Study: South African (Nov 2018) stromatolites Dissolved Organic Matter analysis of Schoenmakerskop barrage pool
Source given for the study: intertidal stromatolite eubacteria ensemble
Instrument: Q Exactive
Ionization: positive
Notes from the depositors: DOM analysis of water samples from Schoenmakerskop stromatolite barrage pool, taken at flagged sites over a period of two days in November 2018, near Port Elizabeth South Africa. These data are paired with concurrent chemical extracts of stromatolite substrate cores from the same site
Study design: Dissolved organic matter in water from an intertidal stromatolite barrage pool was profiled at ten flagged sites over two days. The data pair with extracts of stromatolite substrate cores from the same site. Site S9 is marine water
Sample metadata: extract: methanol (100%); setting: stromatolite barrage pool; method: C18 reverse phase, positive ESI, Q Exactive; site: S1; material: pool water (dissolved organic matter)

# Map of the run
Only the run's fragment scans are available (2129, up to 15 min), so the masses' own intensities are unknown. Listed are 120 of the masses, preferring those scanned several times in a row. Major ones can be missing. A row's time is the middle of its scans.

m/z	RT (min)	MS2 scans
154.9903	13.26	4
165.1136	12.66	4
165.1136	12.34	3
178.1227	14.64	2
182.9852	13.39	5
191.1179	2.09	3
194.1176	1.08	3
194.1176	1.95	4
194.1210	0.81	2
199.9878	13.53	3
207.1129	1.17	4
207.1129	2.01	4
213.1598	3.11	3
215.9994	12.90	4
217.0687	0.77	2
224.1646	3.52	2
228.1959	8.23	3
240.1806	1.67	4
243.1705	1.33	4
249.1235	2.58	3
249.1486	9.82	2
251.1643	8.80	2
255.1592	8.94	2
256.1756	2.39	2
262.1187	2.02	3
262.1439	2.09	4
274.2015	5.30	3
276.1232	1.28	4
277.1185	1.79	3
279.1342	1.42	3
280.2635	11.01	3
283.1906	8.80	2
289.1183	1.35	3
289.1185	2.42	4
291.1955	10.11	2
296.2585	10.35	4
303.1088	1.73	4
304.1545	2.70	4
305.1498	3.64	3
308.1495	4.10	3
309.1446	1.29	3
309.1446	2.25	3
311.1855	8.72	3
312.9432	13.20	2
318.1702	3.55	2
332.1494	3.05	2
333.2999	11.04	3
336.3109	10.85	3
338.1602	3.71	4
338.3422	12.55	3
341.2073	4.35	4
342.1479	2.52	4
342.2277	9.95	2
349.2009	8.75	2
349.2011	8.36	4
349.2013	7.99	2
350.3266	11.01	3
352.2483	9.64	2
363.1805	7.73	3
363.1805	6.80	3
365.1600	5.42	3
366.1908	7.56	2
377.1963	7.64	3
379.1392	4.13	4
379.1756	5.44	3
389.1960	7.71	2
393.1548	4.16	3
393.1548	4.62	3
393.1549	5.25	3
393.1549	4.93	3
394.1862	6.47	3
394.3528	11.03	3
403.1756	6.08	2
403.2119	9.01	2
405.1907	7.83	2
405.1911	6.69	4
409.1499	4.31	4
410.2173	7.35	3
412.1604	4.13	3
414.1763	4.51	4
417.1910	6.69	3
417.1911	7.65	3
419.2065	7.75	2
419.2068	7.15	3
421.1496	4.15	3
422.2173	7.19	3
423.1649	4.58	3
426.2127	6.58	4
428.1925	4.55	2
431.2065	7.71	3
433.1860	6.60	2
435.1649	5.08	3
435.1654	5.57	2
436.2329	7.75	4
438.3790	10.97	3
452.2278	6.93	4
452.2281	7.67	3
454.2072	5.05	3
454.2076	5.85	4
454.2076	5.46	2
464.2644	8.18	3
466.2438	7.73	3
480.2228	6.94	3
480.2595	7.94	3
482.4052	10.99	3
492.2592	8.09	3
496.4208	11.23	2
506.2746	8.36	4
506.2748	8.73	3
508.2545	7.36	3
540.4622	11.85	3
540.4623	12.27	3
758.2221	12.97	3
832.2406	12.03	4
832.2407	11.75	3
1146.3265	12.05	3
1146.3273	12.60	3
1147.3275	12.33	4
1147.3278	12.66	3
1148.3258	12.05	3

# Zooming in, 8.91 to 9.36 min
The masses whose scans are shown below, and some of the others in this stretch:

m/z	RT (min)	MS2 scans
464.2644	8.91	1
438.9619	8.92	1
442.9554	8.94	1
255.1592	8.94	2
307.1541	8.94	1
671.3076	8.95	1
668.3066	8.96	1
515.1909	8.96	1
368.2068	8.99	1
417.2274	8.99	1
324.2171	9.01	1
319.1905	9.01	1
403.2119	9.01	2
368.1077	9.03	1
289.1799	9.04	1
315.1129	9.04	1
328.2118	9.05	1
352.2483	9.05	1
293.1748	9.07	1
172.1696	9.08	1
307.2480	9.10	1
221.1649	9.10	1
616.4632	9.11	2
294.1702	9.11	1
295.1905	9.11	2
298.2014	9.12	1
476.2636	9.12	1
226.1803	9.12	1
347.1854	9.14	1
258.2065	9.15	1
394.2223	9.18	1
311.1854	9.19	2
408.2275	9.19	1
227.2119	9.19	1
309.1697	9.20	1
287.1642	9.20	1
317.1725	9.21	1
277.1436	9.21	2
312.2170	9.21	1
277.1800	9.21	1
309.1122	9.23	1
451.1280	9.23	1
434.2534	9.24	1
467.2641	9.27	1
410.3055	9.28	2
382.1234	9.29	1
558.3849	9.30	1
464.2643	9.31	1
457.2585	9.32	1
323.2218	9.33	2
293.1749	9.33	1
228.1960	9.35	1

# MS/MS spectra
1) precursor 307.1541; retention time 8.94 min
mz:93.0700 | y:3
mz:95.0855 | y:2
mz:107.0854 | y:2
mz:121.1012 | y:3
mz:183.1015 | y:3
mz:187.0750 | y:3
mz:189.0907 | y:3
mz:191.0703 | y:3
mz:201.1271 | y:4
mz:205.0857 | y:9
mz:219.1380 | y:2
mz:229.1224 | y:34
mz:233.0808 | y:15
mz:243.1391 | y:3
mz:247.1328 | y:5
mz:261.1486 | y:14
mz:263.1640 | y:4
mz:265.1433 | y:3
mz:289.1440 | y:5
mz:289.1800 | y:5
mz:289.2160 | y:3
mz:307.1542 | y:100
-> Likely formula C17H22O5 ([M+H]+, ion C17H23O5+).
Peak formulas, by exact mass: m/z 307.1542 C17H23O5+ precursor; m/z 289.1440 C17H21O4+; m/z 265.1433 C15H21O4+; m/z 263.1640 C16H23O3+; m/z 261.1486 C16H21O3+; m/z 247.1328 C15H19O3+; m/z 233.0808 C13H13O4+; m/z 229.1224 C15H17O2+; m/z 219.1380 C14H19O2+; m/z 205.0857 C12H13O3+; m/z 201.1271 C14H17O+; m/z 191.0703 C11H11O3+; m/z 189.0907 C12H13O2+; m/z 187.0750 C12H11O2+; m/z 183.1015 C10H15O3+; m/z 121.1012 C9H13+; m/z 107.0854 C8H11+; m/z 95.0855 C7H11+; m/z 93.0700 C7H9+

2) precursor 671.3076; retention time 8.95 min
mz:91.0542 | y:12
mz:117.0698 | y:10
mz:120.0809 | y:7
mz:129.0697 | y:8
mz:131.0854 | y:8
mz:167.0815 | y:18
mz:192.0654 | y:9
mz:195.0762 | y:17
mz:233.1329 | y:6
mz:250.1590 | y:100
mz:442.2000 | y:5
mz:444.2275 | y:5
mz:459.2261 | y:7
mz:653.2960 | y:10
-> Likely formula C37H42N4O8 ([M+H]+, ion C37H43N4O8+).
Peak formulas, by exact mass: m/z 653.2960 C37H41N4O7+; m/z 444.2275 C27H30N3O3+; m/z 250.1590 C18H20N+; m/z 233.1329 C18H17+; m/z 195.0762 C9H11N2O3+; m/z 192.0654 C10H10NO3+; m/z 167.0815 C8H11N2O2+; m/z 131.0854 C10H11+; m/z 129.0697 C10H9+; m/z 120.0809 C8H10N+; m/z 117.0698 C9H9+; m/z 91.0542 C7H7+

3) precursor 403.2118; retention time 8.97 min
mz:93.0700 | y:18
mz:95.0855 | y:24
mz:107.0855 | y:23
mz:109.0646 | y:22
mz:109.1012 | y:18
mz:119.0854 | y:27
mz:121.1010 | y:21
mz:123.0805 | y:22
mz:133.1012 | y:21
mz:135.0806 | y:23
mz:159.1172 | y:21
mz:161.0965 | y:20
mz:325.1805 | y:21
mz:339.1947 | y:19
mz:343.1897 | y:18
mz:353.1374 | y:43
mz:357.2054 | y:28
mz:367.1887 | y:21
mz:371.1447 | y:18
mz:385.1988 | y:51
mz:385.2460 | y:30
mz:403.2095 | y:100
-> Composition C23H31O6+; not identified further.
Peak formulas, by exact mass: m/z 403.2095 C23H31O6+ precursor; m/z 357.2054 C22H29O4+; m/z 343.1897 C21H27O4+; m/z 339.1947 C22H27O3+; m/z 325.1805 C21H25O3+; m/z 161.0965 C11H13O+; m/z 159.1172 C12H15+; m/z 135.0806 C9H11O+; m/z 133.1012 C10H13+; m/z 123.0805 C8H11O+; m/z 121.1010 C9H13+; m/z 119.0854 C9H11+; m/z 109.1012 C8H13+; m/z 109.0646 C7H9O+; m/z 107.0855 C8H11+; m/z 95.0855 C7H11+; m/z 93.0700 C7H9+

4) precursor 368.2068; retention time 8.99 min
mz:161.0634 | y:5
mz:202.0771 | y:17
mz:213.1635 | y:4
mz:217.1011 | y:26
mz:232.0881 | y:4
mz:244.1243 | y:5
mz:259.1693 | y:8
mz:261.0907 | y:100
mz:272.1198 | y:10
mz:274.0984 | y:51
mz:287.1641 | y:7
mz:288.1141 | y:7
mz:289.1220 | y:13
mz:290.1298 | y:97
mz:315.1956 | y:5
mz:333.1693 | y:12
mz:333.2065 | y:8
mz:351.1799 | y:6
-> Reads as calcium adduct ion (CaC14H33N4O3Na+).

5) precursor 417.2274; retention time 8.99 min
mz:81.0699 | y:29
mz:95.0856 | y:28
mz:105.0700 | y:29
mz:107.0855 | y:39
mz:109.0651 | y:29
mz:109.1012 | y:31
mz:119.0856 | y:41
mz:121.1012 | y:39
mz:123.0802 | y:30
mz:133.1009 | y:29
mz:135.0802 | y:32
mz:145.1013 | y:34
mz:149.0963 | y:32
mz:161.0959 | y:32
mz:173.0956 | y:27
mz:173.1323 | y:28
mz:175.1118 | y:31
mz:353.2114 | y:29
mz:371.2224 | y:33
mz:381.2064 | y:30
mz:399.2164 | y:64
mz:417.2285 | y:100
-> Composition C24H33O6+; not identified further.
Peak formulas, by exact mass: m/z 417.2285 C24H33O6+ precursor; m/z 399.2164 C24H31O5+; m/z 381.2064 C24H29O4+; m/z 371.2224 C23H31O4+; m/z 353.2114 C23H29O3+; m/z 175.1118 C12H15O+; m/z 173.1323 C13H17+; m/z 173.0956 C12H13O+; m/z 161.0959 C11H13O+; m/z 149.0963 C10H13O+; m/z 145.1013 C11H13+; m/z 135.0802 C9H11O+; m/z 133.1009 C10H13+; m/z 123.0802 C8H11O+; m/z 121.1012 C9H13+; m/z 119.0856 C9H11+; m/z 109.1012 C8H13+; m/z 109.0651 C7H9O+; m/z 107.0855 C8H11+; m/z 105.0700 C8H9+; m/z 95.0856 C7H11+; m/z 81.0699 C6H9+

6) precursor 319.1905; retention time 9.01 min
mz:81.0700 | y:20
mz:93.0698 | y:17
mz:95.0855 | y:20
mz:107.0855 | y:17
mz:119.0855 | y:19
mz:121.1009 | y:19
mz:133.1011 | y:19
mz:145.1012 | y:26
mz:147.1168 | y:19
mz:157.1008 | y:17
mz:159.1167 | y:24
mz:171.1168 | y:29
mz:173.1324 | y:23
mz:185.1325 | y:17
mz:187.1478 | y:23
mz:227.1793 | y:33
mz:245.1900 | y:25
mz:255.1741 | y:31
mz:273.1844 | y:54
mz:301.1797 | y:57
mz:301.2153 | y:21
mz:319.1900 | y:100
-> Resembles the [M+H]+ spectrum of parthenolide (C=C1C(=O)OC2C1CCC(C)=CCCC1(C)OC21, m/z 249.1485); the precursor differs by +C4H6O. That gives C19H26O4 ([M+H]+). Treat the relationship as a lead only.
Peak formulas, by exact mass: m/z 319.1900 C19H27O4+ precursor; m/z 301.1797 C19H25O3+; m/z 273.1844 C18H25O2+; m/z 255.1741 C18H23O+; m/z 245.1900 C17H25O+; m/z 187.1478 C14H19+; m/z 185.1325 C14H17+; m/z 171.1168 C13H15+; m/z 159.1167 C12H15+; m/z 157.1008 C12H13+; m/z 147.1168 C11H15+; m/z 145.1012 C11H13+; m/z 133.1011 C10H13+; m/z 121.1009 C9H13+; m/z 119.0855 C9H11+; m/z 107.0855 C8H11+; m/z 95.0855 C7H11+; m/z 93.0698 C7H9+; m/z 81.0700 C6H9+

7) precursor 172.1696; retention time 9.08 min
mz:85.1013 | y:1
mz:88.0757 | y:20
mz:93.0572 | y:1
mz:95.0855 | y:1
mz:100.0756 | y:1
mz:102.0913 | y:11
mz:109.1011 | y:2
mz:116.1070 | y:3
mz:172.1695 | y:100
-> Likely formula C10H21NO ([M+H]+, ion C10H22NO+).
Peak formulas, by exact mass: m/z 172.1695 C10H22NO+ precursor; m/z 116.1070 C6H14NO+; m/z 109.1011 C8H13+; m/z 102.0913 C5H12NO+; m/z 100.0756 C5H10NO+; m/z 95.0855 C7H11+; m/z 88.0757 C4H10NO+; m/z 85.1013 C6H13+
Possible structures for C10H21NO [M+H]+ (probability): Decanamide, CCCCCCCCCC(N)=O: 0.20; none of these: 0.80

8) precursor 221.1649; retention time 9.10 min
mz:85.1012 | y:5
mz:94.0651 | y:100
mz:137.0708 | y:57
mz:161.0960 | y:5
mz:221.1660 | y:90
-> Likely formula C13H20N2O ([M+H]+, ion C13H21N2O+). Likely class: Benzene and substituted derivatives.
Peak formulas, by exact mass: m/z 221.1660 C13H21N2O+ precursor; m/z 161.0960 C11H13O+; m/z 137.0708 C7H9N2O+; m/z 94.0651 C6H8N+; m/z 85.1012 C6H13+

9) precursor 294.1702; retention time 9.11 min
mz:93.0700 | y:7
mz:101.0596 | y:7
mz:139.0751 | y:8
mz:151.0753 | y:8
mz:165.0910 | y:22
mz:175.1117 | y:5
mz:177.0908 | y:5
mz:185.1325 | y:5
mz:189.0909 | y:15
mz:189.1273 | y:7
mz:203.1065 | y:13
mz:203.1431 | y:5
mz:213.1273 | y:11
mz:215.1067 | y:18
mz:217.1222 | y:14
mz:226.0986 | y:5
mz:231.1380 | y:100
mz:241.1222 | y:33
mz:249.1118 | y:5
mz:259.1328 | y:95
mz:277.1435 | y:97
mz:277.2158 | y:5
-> Likely formula C16H20O4 ([M+NH4]+, ion C16H24NO4+).
Peak formulas, by exact mass: m/z 277.1435 C16H21O4+; m/z 259.1328 C16H19O3+; m/z 249.1118 C14H17O4+; m/z 241.1222 C16H17O2+; m/z 231.1380 C15H19O2+; m/z 217.1222 C14H17O2+; m/z 215.1067 C14H15O2+; m/z 213.1273 C15H17O+; m/z 203.1431 C14H19O+; m/z 203.1065 C13H15O2+; m/z 189.1273 C13H17O+; m/z 189.0909 C12H13O2+; m/z 185.1325 C14H17+; m/z 177.0908 C11H13O2+; m/z 175.1117 C12H15O+; m/z 165.0910 C10H13O2+; m/z 151.0753 C9H11O2+; m/z 139.0751 C8H11O2+; m/z 101.0596 C5H9O2+; m/z 93.0700 C7H9+
Possible structures for C16H20O4 [M+NH4]+ (probability): CC1=C(C)C(=O)C(CCC2(C)CCC(=O)O2)=C(C)C1=O: 0.24; CC(=CCC1=C(C)C(=O)C(C)=C(C)C1=O)CCC(=O)O: 0.16; none of these: 0.60

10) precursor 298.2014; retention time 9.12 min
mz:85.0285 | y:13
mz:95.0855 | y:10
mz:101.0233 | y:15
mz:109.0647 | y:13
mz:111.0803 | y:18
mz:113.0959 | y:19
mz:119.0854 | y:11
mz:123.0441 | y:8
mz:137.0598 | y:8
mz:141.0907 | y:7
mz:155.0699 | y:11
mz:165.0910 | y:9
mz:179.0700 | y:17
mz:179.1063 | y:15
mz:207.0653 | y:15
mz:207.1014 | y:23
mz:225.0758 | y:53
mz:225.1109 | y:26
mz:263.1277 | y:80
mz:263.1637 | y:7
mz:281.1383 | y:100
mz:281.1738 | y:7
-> Likely formula C16H24O4 ([M+NH4]+, ion C16H28NO4+). Much of the strong signal is not assigned to this ion.

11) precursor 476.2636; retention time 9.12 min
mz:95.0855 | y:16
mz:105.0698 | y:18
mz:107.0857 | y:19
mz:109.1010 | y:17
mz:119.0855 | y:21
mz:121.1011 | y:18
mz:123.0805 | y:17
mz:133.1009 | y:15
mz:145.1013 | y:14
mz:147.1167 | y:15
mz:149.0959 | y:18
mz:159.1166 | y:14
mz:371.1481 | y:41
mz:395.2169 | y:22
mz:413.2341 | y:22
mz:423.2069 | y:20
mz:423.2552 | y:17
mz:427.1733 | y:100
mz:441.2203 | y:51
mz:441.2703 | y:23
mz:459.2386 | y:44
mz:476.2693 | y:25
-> Ion formula probably C26H38NO7+. A better scan would help confirm this.
Peak formulas, by exact mass: m/z 476.2693 C26H38NO7+ precursor; m/z 459.2386 C26H35O7+; m/z 159.1166 C12H15+; m/z 149.0959 C10H13O+; m/z 147.1167 C11H15+; m/z 145.1013 C11H13+; m/z 133.1009 C10H13+; m/z 123.0805 C8H11O+; m/z 121.1011 C9H13+; m/z 119.0855 C9H11+; m/z 109.1010 C8H13+; m/z 107.0857 C8H11+; m/z 105.0698 C8H9+; m/z 95.0855 C7H11+

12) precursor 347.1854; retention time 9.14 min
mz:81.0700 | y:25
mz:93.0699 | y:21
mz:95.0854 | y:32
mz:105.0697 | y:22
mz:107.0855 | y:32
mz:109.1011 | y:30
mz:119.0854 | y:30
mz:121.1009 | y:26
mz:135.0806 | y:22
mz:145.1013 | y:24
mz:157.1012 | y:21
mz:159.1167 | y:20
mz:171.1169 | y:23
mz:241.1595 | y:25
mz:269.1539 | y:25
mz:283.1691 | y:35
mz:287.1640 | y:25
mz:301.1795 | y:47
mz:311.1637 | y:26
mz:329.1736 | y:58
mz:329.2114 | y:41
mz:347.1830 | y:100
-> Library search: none. Formula: undetermined. Neutral losses: H2O to 329.1736, 2 H2O to 311.1637, CH2O2 to 301.1795, CH2O2 + H2O to 283.1691. Fragments with one fitting formula: 171.1169 C13H15+, 159.1167 C12H15+, 157.1012 C12H13+, 145.1013 C11H13+, 135.0806 C9H11O+, 121.1009 C9H13+, 119.0854 C9H11+, 109.1011 C8H13+, 107.0855 C8H11+, 105.0697 C8H9+, 95.0854 C7H11+, 93.0699 C7H9+, 81.0700 C6H9+.

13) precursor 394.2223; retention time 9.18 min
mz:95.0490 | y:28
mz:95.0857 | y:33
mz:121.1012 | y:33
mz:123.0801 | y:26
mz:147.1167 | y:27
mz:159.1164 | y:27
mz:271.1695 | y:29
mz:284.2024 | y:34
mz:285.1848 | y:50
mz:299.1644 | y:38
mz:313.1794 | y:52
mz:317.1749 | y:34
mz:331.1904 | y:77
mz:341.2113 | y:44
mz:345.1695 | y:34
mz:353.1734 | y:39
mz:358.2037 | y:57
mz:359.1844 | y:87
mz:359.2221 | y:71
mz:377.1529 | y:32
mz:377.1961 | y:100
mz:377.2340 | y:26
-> Composition C21H32NO6+; not identified further.
Peak formulas, by exact mass: m/z 377.1961 C21H29O6+; m/z 359.1844 C21H27O5+; m/z 345.1695 C20H25O5+; m/z 331.1904 C20H27O4+; m/z 317.1749 C19H25O4+; m/z 313.1794 C20H25O3+; m/z 299.1644 C19H23O3+; m/z 285.1848 C19H25O2+; m/z 271.1695 C18H23O2+; m/z 159.1164 C12H15+; m/z 147.1167 C11H15+; m/z 123.0801 C8H11O+; m/z 121.1012 C9H13+; m/z 95.0857 C7H11+; m/z 95.0490 C6H7O+

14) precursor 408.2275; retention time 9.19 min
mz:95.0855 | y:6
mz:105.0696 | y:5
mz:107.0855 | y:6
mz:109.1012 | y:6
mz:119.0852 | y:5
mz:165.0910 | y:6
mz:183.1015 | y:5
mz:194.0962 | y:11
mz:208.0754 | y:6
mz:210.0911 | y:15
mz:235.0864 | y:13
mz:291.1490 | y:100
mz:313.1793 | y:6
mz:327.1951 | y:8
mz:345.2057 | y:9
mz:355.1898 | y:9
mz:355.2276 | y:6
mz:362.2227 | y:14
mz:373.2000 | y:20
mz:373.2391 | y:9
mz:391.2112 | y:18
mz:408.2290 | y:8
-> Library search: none. Formula candidates: C24H30N3O3+ 0.24. Neutral losses: CH2O2 to 362.2227. Fragments with one fitting formula: 165.0910 C10H13O2+, 119.0852 C9H11+, 109.1012 C8H13+, 107.0855 C8H11+, 105.0696 C8H9+, 95.0855 C7H11+.

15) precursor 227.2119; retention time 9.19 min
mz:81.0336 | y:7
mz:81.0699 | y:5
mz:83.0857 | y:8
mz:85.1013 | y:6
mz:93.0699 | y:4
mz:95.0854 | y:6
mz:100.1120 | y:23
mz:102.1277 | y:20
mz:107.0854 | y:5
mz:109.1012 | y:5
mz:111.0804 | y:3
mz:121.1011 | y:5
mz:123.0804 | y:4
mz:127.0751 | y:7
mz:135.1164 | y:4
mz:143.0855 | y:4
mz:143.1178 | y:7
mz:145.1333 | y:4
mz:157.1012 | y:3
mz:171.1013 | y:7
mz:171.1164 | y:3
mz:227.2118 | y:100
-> Likely formula C13H26N2O ([M+H]+, ion C13H27N2O+).
Peak formulas, by exact mass: m/z 227.2118 C13H27N2O+ precursor; m/z 145.1333 C7H17N2O+; m/z 143.1178 C7H15N2O+; m/z 135.1164 C10H15+; m/z 123.0804 C8H11O+; m/z 121.1011 C9H13+; m/z 111.0804 C7H11O+; m/z 109.1012 C8H13+; m/z 107.0854 C8H11+; m/z 102.1277 C6H16N+; m/z 100.1120 C6H14N+; m/z 95.0854 C7H11+; m/z 93.0699 C7H9+; m/z 85.1013 C6H13+; m/z 83.0857 C6H11+; m/z 81.0699 C6H9+; m/z 81.0336 C5H5O+

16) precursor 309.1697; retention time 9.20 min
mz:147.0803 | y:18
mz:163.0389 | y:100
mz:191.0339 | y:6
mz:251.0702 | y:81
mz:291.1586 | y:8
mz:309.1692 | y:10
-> Ion formula probably C17H25O5+.
Peak formulas, by exact mass: m/z 309.1692 C17H25O5+ precursor; m/z 291.1586 C17H23O4+; m/z 163.0389 C9H7O3+; m/z 147.0803 C10H11O+

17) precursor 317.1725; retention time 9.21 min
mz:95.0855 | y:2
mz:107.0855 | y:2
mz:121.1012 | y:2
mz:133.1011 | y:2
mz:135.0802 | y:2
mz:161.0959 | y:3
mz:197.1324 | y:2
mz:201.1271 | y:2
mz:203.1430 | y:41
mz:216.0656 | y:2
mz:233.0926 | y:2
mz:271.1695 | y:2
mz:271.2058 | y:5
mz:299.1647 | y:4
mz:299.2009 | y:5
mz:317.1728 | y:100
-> Composition C17H26NaO4+; not identified further. Another ion of the same compound would help confirm this.
Peak formulas, by exact mass: m/z 317.1728 C17H26NaO4+ precursor; m/z 203.1430 C14H19O+; m/z 201.1271 C14H17O+; m/z 197.1324 C15H17+; m/z 161.0959 C11H13O+; m/z 135.0802 C9H11O+; m/z 133.1011 C10H13+; m/z 121.1012 C9H13+; m/z 107.0855 C8H11+; m/z 95.0855 C7H11+

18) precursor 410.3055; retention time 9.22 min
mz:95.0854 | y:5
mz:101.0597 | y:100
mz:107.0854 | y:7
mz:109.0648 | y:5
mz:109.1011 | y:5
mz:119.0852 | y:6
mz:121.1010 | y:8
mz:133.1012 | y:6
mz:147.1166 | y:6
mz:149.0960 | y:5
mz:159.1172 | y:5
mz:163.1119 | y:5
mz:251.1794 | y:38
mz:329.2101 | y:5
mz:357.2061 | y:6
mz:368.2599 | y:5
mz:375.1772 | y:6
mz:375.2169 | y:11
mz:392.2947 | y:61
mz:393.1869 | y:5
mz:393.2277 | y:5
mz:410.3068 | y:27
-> Composition C27H40NO2+; not identified further.
Peak formulas, by exact mass: m/z 410.3068 C27H40NO2+ precursor; m/z 392.2947 C27H38NO+; m/z 251.1794 C19H23+; m/z 163.1119 C11H15O+; m/z 159.1172 C12H15+; m/z 149.0960 C10H13O+; m/z 147.1166 C11H15+; m/z 133.1012 C10H13+; m/z 121.1010 C9H13+; m/z 119.0852 C9H11+; m/z 109.1011 C8H13+; m/z 109.0648 C7H9O+; m/z 107.0854 C8H11+; m/z 101.0597 C5H9O2+; m/z 95.0854 C7H11+

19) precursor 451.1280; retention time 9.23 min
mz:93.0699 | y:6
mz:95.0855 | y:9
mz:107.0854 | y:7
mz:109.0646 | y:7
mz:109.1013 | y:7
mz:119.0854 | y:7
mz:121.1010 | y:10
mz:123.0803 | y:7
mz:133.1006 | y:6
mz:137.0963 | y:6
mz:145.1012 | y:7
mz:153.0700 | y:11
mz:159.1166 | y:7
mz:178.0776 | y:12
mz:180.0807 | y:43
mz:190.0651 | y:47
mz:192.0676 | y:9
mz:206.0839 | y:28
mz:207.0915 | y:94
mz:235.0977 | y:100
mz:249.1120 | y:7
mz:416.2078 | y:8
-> Ion formula probably C22H20ClN6O3+.
Peak formulas, by exact mass: m/z 235.0977 C14H11N4+; m/z 207.0915 C14H11N2+; m/z 206.0839 C14H10N2+•; m/z 190.0651 C14H8N+; m/z 180.0807 C13H10N+; m/z 178.0776 C14H10+•; m/z 159.1166 C12H15+; m/z 153.0700 C12H9+; m/z 145.1012 C11H13+; m/z 137.0963 C9H13O+; m/z 133.1006 C10H13+; m/z 123.0803 C8H11O+; m/z 121.1010 C9H13+; m/z 119.0854 C9H11+; m/z 109.1013 C8H13+; m/z 109.0646 C7H9O+; m/z 107.0854 C8H11+; m/z 95.0855 C7H11+; m/z 93.0699 C7H9+

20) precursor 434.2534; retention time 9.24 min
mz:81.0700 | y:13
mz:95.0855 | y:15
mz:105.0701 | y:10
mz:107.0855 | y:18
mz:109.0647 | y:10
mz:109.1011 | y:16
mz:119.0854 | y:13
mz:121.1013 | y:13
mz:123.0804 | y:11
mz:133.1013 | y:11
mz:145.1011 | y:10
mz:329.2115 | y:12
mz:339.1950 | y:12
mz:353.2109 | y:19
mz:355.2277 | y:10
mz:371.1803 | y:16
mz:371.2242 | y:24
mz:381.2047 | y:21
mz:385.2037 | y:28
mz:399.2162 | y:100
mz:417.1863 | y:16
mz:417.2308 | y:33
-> Likely formula C24H32O6 ([M+NH4]+, ion C24H36NO6+).
Peak formulas, by exact mass: m/z 399.2162 C24H31O5+; m/z 381.2047 C24H29O4+; m/z 355.2277 C23H31O3+; m/z 353.2109 C23H29O3+; m/z 339.1950 C22H27O3+; m/z 329.2115 C21H29O3+; m/z 145.1011 C11H13+; m/z 133.1013 C10H13+; m/z 123.0804 C8H11O+; m/z 121.1013 C9H13+; m/z 119.0854 C9H11+; m/z 109.1011 C8H13+; m/z 109.0647 C7H9O+; m/z 107.0855 C8H11+; m/z 105.0701 C8H9+; m/z 95.0855 C7H11+; m/z 81.0700 C6H9+
Possible structures for C24H32O6 [M+NH4]+ (probability): Terreustoxin H, C=C1CC2C3(C)CCC(=O)C(C)(C)C3C(O)C(=O)C2(C)C2C(=O)OC(C)C(=O)C12C: 0.05; Okilactomycin, C=C1C(=O)C2(C)C(=O)OC34CC(C)C(C(=O)O)=CC3CCCC(C)CC(C)C1OC24: 0.04; Atranone C, CC1=CCC2=C(C(C)C)CC(=O)OC2(C)CCC(C)=C2OC(=O)C3C2C1OC3(C)O: 0.04; none of these: 0.87

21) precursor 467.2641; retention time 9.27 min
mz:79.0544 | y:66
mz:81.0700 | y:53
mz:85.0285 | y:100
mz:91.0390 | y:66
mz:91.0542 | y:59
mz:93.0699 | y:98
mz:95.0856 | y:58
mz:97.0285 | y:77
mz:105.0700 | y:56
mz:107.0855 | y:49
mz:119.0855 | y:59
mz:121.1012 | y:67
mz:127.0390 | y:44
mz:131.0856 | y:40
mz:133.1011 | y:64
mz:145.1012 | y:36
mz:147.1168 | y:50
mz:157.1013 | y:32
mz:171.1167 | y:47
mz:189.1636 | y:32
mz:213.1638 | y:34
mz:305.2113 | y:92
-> Likely the lipid MGMG 16:4 (C25H40O9, [M+H-H2O]+).
Peak formulas, by exact mass: m/z 305.2113 C19H29O3+; m/z 213.1638 C16H21+; m/z 189.1636 C14H21+; m/z 171.1167 C13H15+; m/z 157.1013 C12H13+; m/z 147.1168 C11H15+; m/z 145.1012 C11H13+; m/z 133.1011 C10H13+; m/z 131.0856 C10H11+; m/z 127.0390 C6H7O3+; m/z 121.1012 C9H13+; m/z 119.0855 C9H11+; m/z 107.0855 C8H11+; m/z 105.0700 C8H9+; m/z 97.0285 C5H5O2+; m/z 95.0856 C7H11+; m/z 93.0699 C7H9+; m/z 91.0542 C7H7+; m/z 91.0390 C3H7O3+; m/z 85.0285 C4H5O2+; m/z 81.0700 C6H9+; m/z 79.0544 C6H7+

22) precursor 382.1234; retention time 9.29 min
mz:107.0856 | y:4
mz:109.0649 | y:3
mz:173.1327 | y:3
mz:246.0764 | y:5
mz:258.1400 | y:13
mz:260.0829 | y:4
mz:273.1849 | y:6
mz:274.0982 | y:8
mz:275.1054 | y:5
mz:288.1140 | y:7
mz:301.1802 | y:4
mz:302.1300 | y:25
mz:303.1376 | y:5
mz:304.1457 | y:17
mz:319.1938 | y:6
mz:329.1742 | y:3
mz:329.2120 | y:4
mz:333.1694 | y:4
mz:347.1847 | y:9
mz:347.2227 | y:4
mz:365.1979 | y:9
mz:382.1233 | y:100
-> [M+H]+ of C17H20FN3O4S; a weak lead is COC(=O)c1c(-c2ccc(F)cc2)nc(N(C)S(C)(=O)=O)nc1C(C)C or something close to it.
Peak formulas, by exact mass: m/z 382.1233 C17H21FN3O4S+ precursor; m/z 304.1457 C16H19FN3O2+; m/z 303.1376 C16H18FN3O2+•; m/z 302.1300 C16H17FN3O2+; m/z 288.1140 C15H15FN3O2+; m/z 275.1054 C11H19N2O4S+; m/z 260.0829 C13H11FN3O2+; m/z 258.1400 C15H17FN3+; m/z 246.0764 C13H12NO4+; m/z 109.0649 C7H9O+
Possible structures for C17H20FN3O4S [M+H]+ (probability): COC(=O)c1c(-c2ccc(F)cc2)nc(N(C)S(C)(=O)=O)nc1C(C)C: 0.36; none of these: 0.64

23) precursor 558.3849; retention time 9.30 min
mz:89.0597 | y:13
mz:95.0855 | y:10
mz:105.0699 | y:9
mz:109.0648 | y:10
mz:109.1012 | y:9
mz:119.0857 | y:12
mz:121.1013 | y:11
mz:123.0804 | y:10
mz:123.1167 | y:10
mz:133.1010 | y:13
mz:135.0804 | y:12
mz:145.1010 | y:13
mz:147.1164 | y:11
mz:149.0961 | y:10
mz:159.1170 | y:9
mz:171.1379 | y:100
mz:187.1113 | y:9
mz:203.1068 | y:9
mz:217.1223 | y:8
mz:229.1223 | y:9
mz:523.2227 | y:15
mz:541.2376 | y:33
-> Tentatively CCCCCCCC(=O)OCCOCCOCCOCCOCCOCCOCCOCCOCCO (C26H52O11, [M+NH4]+). A better scan would help confirm this.
Peak formulas, by exact mass: m/z 229.1223 C15H17O2+; m/z 217.1223 C14H17O2+; m/z 203.1068 C13H15O2+; m/z 187.1113 C13H15O+; m/z 171.1379 C10H19O2+; m/z 159.1170 C12H15+; m/z 149.0961 C10H13O+; m/z 147.1164 C11H15+; m/z 145.1010 C11H13+; m/z 135.0804 C9H11O+; m/z 133.1010 C10H13+; m/z 123.1167 C9H15+; m/z 123.0804 C8H11O+; m/z 121.1013 C9H13+; m/z 119.0857 C9H11+; m/z 109.1012 C8H13+; m/z 109.0648 C7H9O+; m/z 105.0699 C8H9+; m/z 95.0855 C7H11+; m/z 89.0597 C4H9O2+
Possible structures for C26H52O11 [M+NH4]+ (probability): CCCCCCCC(=O)OCCOCCOCCOCCOCCOCCOCCOCCOCCO: 0.54; CCCCC(CC)C(=O)OCCOCCOCCOCCOCCOCCOCCOCCOCCO: 0.03; none of these: 0.43

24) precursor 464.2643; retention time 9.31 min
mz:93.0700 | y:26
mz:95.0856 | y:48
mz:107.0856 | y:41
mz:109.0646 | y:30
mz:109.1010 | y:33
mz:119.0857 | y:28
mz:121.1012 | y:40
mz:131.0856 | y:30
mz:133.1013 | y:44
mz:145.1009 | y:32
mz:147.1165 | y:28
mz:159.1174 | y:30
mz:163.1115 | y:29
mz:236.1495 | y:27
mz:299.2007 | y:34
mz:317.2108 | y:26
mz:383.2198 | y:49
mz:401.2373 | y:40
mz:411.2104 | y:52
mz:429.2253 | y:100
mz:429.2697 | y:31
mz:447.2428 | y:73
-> Composition C25H38NO7+; not identified further.
Peak formulas, by exact mass: m/z 317.2108 C20H29O3+; m/z 299.2007 C20H27O2+; m/z 236.1495 C10H22NO5+; m/z 163.1115 C11H15O+; m/z 159.1174 C12H15+; m/z 147.1165 C11H15+; m/z 145.1009 C11H13+; m/z 133.1013 C10H13+; m/z 131.0856 C10H11+; m/z 121.1012 C9H13+; m/z 119.0857 C9H11+; m/z 109.1010 C8H13+; m/z 109.0646 C7H9O+; m/z 107.0856 C8H11+; m/z 95.0856 C7H11+; m/z 93.0700 C7H9+

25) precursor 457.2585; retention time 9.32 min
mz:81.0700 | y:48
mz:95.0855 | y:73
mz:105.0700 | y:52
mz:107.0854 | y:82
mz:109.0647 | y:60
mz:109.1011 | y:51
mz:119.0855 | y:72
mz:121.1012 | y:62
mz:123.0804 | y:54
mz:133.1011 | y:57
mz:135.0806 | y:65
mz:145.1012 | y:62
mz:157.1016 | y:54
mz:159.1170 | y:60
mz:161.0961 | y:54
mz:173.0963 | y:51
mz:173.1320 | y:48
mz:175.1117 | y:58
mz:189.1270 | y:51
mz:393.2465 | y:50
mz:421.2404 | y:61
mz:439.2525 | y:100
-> Ion formula probably C27H37O6+.
Peak formulas, by exact mass: m/z 189.1270 C13H17O+; m/z 175.1117 C12H15O+; m/z 173.1320 C13H17+; m/z 173.0963 C12H13O+; m/z 161.0961 C11H13O+; m/z 159.1170 C12H15+; m/z 157.1016 C12H13+; m/z 145.1012 C11H13+; m/z 135.0806 C9H11O+; m/z 133.1011 C10H13+; m/z 123.0804 C8H11O+; m/z 121.1012 C9H13+; m/z 119.0855 C9H11+; m/z 109.1011 C8H13+; m/z 109.0647 C7H9O+; m/z 107.0854 C8H11+; m/z 105.0700 C8H9+; m/z 95.0855 C7H11+; m/z 81.0700 C6H9+

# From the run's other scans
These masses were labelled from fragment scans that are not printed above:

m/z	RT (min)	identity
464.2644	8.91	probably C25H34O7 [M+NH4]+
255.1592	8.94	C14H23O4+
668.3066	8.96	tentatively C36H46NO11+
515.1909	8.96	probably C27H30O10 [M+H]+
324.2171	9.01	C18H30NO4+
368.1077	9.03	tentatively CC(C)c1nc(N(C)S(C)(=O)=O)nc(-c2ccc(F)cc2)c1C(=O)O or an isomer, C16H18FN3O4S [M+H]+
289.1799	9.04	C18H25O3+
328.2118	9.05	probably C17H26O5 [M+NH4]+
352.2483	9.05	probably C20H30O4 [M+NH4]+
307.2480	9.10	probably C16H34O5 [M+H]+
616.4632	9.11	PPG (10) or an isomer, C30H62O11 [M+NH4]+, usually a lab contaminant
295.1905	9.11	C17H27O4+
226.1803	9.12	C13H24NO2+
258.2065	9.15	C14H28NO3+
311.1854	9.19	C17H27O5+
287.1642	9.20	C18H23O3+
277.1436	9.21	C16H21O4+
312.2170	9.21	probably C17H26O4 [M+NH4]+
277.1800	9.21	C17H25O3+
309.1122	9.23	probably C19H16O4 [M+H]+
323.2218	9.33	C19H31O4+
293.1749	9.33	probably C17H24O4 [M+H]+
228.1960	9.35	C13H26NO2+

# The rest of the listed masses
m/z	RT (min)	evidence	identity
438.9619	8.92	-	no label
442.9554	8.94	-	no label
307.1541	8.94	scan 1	probably C17H22O5 [M+H]+
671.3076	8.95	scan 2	probably C37H42N4O8 [M+H]+
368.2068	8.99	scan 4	probably a calcium adduct ion
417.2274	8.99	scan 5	C24H33O6+
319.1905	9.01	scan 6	probably C19H26O4 [M+H]+
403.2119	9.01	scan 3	C23H31O6+
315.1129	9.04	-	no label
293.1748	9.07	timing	probably [M+H-H2O]+ of the molecule that gives 328.2118 (C17H26O5)
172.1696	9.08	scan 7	probably C10H21NO [M+H]+
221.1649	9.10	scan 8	probably C13H20N2O [M+H]+
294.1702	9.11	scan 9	probably C16H20O4 [M+NH4]+
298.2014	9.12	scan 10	probably C16H24O4 [M+NH4]+ (the spectrum may be mixed)
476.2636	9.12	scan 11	tentatively C26H38NO7+
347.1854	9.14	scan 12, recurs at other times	no label (perhaps background, or a peak's tail)
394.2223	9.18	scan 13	C21H32NO6+
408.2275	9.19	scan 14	no label
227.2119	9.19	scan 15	probably C13H26N2O [M+H]+
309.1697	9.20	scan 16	tentatively C17H25O5+
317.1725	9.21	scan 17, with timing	probably [M+Na]+ of the molecule that gives 312.2170 (C17H26O4)
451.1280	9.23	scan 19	tentatively C22H20ClN6O3+
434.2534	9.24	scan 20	probably C24H32O6 [M+NH4]+
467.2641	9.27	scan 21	likely MGMG 16:4, C25H40O9 [M+H-H2O]+
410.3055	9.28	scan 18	C27H40NO2+
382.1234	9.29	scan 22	tentatively COC(=O)c1c(-c2ccc(F)cc2)nc(N(C)S(C)(=O)=O)nc1C(C)C or an isomer, C17H20FN3O4S [M+H]+
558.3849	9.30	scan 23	tentatively CCCCCCCC(=O)OCCOCCOCCOCCOCCOCCOCCOCCOCCO, C26H52O11 [M+NH4]+, usually a lab contaminant
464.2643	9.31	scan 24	C25H38NO7+
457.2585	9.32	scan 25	tentatively C27H37O6+

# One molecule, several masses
- At 9.05 min, 2 masses probably come from one molecule, C17H26O5: 328.2118 [M+NH4]+ and 293.1748 [M+H-H2O]+.
- At 9.21 min, 2 masses probably come from one molecule, C17H26O4: 312.2170 [M+NH4]+ and 317.1725 [M+Na]+.